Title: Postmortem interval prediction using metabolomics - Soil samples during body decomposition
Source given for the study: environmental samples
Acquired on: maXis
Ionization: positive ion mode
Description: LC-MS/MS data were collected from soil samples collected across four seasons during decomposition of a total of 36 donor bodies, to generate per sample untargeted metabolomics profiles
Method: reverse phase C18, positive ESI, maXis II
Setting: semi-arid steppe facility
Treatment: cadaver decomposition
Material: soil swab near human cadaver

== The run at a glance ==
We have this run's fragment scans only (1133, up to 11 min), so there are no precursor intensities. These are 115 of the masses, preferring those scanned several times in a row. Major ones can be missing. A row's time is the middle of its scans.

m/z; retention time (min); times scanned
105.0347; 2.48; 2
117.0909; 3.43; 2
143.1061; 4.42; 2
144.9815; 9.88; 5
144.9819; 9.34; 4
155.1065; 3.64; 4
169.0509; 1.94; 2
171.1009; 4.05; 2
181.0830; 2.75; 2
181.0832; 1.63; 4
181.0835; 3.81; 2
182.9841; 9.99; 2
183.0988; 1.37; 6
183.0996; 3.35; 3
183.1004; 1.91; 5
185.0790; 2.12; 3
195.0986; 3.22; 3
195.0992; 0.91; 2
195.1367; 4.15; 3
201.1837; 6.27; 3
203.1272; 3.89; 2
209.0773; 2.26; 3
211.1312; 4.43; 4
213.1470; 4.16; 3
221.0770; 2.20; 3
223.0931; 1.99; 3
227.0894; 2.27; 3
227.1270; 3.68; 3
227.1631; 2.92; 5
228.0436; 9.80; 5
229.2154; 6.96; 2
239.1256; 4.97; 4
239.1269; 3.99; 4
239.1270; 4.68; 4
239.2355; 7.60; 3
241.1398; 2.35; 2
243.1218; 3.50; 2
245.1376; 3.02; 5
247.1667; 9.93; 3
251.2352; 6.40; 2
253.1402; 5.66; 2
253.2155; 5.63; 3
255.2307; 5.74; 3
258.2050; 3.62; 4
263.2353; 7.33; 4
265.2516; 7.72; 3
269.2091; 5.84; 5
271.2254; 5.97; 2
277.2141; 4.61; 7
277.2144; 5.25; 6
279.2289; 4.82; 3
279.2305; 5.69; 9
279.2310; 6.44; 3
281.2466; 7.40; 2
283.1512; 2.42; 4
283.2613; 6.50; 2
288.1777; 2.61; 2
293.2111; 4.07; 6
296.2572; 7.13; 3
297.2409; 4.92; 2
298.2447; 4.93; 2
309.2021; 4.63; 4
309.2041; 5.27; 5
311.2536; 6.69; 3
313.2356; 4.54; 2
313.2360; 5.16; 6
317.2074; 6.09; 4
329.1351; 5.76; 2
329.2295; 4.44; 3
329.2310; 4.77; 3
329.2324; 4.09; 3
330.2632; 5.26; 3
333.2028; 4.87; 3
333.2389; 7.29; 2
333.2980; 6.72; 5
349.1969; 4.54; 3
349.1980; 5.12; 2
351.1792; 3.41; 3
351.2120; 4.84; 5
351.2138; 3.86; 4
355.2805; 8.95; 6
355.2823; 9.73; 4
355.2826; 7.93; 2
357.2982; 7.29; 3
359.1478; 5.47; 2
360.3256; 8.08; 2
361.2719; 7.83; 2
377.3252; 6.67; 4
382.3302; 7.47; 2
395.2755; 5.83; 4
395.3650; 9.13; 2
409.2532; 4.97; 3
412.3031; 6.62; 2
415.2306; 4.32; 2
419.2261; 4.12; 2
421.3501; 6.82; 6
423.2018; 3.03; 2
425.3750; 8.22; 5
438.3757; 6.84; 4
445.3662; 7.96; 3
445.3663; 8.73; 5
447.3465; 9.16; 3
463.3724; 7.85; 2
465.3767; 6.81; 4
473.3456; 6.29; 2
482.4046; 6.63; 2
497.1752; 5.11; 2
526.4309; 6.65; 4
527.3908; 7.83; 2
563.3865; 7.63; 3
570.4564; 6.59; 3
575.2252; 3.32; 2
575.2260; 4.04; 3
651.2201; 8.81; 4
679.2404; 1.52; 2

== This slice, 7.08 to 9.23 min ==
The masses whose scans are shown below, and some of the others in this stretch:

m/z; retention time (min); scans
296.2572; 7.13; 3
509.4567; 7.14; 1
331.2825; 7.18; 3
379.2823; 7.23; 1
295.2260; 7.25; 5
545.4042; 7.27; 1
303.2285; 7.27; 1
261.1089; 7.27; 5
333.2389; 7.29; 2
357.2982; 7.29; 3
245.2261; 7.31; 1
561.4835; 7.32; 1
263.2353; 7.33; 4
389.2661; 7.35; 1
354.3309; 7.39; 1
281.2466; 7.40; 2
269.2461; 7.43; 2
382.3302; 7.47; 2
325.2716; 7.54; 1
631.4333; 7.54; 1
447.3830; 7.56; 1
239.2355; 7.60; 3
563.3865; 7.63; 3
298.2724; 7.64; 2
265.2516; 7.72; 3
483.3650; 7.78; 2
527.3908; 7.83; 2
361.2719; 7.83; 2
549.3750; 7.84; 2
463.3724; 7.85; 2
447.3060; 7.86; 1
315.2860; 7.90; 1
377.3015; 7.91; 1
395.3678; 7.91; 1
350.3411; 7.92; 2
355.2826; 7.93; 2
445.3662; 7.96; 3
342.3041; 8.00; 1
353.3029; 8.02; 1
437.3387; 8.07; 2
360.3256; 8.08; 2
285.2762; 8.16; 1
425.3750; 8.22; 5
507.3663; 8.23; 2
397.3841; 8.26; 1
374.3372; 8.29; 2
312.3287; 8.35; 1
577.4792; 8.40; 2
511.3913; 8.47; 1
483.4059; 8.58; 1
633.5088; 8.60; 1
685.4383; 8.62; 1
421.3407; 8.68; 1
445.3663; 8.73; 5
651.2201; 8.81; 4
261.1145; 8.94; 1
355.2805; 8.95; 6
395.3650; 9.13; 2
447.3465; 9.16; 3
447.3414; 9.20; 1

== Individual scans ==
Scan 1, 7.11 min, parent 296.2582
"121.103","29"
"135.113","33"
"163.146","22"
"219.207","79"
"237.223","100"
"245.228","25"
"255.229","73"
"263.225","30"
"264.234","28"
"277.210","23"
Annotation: Ion formula probably C18H34NO2+. Some main peaks are unassigned, so the spectrum may be mixed.

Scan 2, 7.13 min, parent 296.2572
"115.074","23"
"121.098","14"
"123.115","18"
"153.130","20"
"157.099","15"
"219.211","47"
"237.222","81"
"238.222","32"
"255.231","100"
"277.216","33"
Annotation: Ion formula probably C18H34NO2+.
Peak formulas, by exact mass:
  255.231: C16H31O2+ loss of C2H3N
  237.222: C16H29O+ loss of C2H5NO
  219.211: C16H27+ loss of C2H7NO2
  115.074: C6H11O2+

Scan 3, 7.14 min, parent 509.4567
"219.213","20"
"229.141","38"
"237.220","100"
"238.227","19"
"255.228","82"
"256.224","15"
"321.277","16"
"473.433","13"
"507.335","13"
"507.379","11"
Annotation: Ion formula probably C32H61O4+.
Peak formulas, by exact mass:
  473.433: C32H57O2+ loss of 2 H2O
  321.277: C21H37O2+
  237.220: C16H29O+
  229.141: C12H21O4+
  219.213: C16H27+

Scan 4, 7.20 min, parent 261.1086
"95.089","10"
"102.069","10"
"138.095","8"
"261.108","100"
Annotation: Ion formula probably C13H18NaO4+. This ion alone may not settle the call.

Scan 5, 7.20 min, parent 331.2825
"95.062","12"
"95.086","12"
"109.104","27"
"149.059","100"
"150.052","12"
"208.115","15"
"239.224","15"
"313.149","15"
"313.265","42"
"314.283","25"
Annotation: Ion formula probably C19H39O4+. Some main peaks are unassigned, so the spectrum may be mixed.

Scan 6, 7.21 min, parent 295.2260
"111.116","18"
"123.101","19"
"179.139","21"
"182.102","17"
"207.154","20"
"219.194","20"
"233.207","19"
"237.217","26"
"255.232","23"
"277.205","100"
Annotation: Ion formula probably C18H31O3+. This scan alone may not settle the call. Some main peaks are unassigned, so the spectrum may be mixed.

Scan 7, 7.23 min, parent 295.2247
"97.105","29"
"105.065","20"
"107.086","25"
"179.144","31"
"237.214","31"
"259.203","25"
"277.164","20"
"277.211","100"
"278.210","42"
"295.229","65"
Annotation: C18H31O3+; most likely C18H30O3 as [M+H]+. No structure assigned.

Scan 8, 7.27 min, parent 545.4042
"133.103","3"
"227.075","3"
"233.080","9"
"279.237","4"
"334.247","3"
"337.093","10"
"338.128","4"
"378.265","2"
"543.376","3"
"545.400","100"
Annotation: No formula scored well. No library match.

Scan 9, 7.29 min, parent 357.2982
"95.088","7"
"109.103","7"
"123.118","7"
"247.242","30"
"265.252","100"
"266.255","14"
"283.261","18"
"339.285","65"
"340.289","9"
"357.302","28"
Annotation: C21H40O4, [M+H]+: MG 18:1 or an isomer (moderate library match).
Peak formulas, by exact mass:
  357.302: C21H41O4+ precursor
  339.285: C21H39O3+ loss of H2O
  283.261: C18H35O2+ loss of C3H6O2
  265.252: C18H33O+ loss of C3H8O3
  247.242: C18H31+
  123.118: C9H15+
  109.103: C8H13+

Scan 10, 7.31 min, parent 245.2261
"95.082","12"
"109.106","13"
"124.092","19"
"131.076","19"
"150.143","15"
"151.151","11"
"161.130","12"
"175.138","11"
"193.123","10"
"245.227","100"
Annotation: Ion formula probably C18H29+. This ion alone may not settle the call. Some main peaks are unassigned, so the spectrum may be mixed.

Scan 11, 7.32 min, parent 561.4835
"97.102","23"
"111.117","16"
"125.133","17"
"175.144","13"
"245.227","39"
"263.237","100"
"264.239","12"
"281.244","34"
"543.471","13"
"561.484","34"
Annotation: Ion formula C36H65O4+; adduct and structure open.
Peak formulas, by exact mass:
  561.484: C36H65O4+ precursor
  543.471: C36H63O3+ loss of H2O
  281.244: C18H33O2+
  263.237: C18H31O+
  245.227: C18H29+
  125.133: C9H17+
  111.117: C8H15+
  97.102: C7H13+

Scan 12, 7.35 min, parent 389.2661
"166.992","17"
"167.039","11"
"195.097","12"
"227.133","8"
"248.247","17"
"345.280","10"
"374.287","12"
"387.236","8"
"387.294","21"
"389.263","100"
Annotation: Neutral losses: CO2 to 345.280, C2H8NO4P to 248.247. No formula scored well. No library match.

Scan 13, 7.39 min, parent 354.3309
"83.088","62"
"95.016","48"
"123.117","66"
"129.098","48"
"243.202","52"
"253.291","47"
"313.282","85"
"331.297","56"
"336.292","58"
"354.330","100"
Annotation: No formula scored well. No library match.

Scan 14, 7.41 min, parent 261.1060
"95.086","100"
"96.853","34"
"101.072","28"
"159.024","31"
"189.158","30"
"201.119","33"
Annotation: Ion formula C13H18NaO4+; adduct and structure open. This ion alone may not settle the call.

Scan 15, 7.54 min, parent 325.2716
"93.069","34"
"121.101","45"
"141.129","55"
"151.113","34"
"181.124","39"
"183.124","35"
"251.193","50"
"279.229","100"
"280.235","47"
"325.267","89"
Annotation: Neutral losses: C2H6O to 279.229. Fragments with one fitting formula: 151.113 C10H15O+. No formula scored well. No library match.

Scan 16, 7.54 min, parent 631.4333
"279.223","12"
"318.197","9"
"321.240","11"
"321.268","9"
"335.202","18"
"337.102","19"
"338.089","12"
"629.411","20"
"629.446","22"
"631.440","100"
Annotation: Ion formula probably C32H64NaO10+. This ion alone may not settle the call.

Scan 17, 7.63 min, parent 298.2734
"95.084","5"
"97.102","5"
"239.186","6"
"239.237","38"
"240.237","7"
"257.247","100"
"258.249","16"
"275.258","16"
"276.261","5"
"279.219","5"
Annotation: Ion formula C18H36NO2+; adduct and structure open.
Peak formulas, by exact mass:
  257.247: C16H33O2+ loss of C2H3N
  239.237: C16H31O+ loss of C2H5NO
  97.102: C7H13+
  95.084: C7H11+

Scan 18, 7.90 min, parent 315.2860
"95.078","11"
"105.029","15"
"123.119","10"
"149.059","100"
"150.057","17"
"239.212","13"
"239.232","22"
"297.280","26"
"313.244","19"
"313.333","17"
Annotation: Ion formula probably C19H39O3+. This scan alone may not settle the call.

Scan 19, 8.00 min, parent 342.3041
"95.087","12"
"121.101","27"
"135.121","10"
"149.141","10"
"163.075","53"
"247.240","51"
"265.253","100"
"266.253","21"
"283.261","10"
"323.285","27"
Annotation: Fragments with one fitting formula: 95.087 C7H11+. No formula scored well. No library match.

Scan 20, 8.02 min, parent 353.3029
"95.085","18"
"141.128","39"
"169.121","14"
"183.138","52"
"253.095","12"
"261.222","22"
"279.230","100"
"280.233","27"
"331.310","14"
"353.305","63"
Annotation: Ion formula probably C22H41O3+.
Peak formulas, by exact mass:
  353.305: C22H41O3+ precursor
  279.230: C18H31O2+ loss of C4H10O
  183.138: C11H19O2+
  169.121: C10H17O2+
  141.128: C9H17O+
  95.085: C7H11+
Ranked candidates for C22H40O3 [M+H]+:
  0.13 tert-butyl 9-oxooctadec-10-enoate, CCCCCCCC=CC(=O)CCCCCCCC(=O)OC(C)(C)C
  0.87 not listed

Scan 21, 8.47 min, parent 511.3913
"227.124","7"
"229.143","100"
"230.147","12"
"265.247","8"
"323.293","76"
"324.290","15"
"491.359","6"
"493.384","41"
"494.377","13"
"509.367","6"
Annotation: C30H55O6+; most likely C30H54O6 as [M+H]+. No structure assigned. This scan alone may not settle the call.
Peak formulas, by exact mass:
  493.384: C30H53O5+ loss of H2O
  323.293: C21H39O2+
  229.143: C12H21O4+
Ranked candidates for C30H54O6 [M+H]+:
  0.04 CCCCCCCCC=CCCCCCCCC(=O)OCC(C)OC(=O)CCCCCCCC(=O)O (in silico)
  0.03 CCCCCCCCC=CCCCCCCCC(=O)OCCCOC(=O)CCCCCCCC(=O)O (in silico)
  0.03 CCCCCCCCC=CCCCCCCCC(=O)OC(C)COC(=O)CCCCCCCC(=O)O (in silico)
  0.90 not listed

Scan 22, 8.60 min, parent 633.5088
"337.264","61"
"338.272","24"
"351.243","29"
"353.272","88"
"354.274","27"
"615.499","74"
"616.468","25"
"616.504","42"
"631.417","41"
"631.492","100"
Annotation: Ion formula probably C39H69O6+. This scan alone may not settle the call.

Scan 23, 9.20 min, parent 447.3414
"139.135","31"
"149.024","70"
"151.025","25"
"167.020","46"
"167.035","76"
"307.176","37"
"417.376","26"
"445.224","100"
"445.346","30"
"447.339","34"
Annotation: Ion formula probably C28H47O4+. This scan alone may not settle the call. Some main peaks are unassigned, so the spectrum may be mixed.

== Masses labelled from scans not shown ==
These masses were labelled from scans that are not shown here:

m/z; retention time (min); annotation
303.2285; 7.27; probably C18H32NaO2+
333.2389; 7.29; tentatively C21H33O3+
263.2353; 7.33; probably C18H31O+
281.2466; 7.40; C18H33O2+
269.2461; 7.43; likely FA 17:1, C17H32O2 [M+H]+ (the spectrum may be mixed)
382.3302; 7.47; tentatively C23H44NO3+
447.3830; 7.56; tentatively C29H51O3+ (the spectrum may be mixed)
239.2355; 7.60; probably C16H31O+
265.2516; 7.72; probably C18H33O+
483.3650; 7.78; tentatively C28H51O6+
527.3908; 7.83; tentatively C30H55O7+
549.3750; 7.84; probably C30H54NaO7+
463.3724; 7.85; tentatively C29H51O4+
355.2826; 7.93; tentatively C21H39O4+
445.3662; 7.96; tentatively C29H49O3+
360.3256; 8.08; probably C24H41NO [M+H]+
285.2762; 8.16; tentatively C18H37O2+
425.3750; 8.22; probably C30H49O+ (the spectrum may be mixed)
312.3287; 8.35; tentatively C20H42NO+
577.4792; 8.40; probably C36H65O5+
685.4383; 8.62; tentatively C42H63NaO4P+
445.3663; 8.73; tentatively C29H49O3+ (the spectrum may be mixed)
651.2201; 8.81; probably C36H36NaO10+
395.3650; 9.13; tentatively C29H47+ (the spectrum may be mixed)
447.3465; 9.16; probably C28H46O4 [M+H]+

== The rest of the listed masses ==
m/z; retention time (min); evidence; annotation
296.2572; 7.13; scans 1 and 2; tentatively C18H34NO2+ (the spectrum may be mixed)
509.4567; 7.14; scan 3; tentatively C32H61O4+
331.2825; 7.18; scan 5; tentatively C19H39O4+ (the spectrum may be mixed)
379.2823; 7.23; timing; probably [M+Na]+ of the molecule that gives 357.2982 (tentatively MG 18:1 or an isomer)
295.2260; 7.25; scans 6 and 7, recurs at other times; probably C18H30O3 [M+H]+ (perhaps background, or a peak's tail)
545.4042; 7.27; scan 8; unlabelled
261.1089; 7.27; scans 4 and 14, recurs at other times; tentatively C13H18NaO4+ (perhaps background, or a peak's tail)
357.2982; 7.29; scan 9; tentatively MG 18:1 or an isomer, C21H40O4 [M+H]+
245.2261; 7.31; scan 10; tentatively C18H29+ (the spectrum may be mixed)
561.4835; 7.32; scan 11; C36H65O4+
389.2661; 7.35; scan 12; unlabelled
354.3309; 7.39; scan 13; unlabelled
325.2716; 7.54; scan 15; unlabelled
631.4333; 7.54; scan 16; tentatively C32H64NaO10+
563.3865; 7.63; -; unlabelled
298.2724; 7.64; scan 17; C18H36NO2+
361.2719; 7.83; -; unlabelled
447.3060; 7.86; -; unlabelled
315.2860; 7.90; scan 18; tentatively C19H39O3+
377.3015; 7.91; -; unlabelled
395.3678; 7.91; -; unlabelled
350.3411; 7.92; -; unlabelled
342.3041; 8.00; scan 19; unlabelled
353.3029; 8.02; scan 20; tentatively C22H41O3+
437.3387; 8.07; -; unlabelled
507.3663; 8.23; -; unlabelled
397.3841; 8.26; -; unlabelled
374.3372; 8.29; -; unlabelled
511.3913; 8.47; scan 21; probably C30H54O6 [M+H]+
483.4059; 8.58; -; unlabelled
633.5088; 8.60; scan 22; tentatively C39H69O6+
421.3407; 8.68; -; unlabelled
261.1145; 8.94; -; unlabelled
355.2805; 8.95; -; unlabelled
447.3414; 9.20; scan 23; tentatively C28H47O4+ (the spectrum may be mixed)

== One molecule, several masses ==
- At 7.29 min, 2 masses probably come from one molecule, tentatively MG 18:1 or an isomer (C21H40O4): 357.2982 [M+H]+ and 379.2823 [M+Na]+.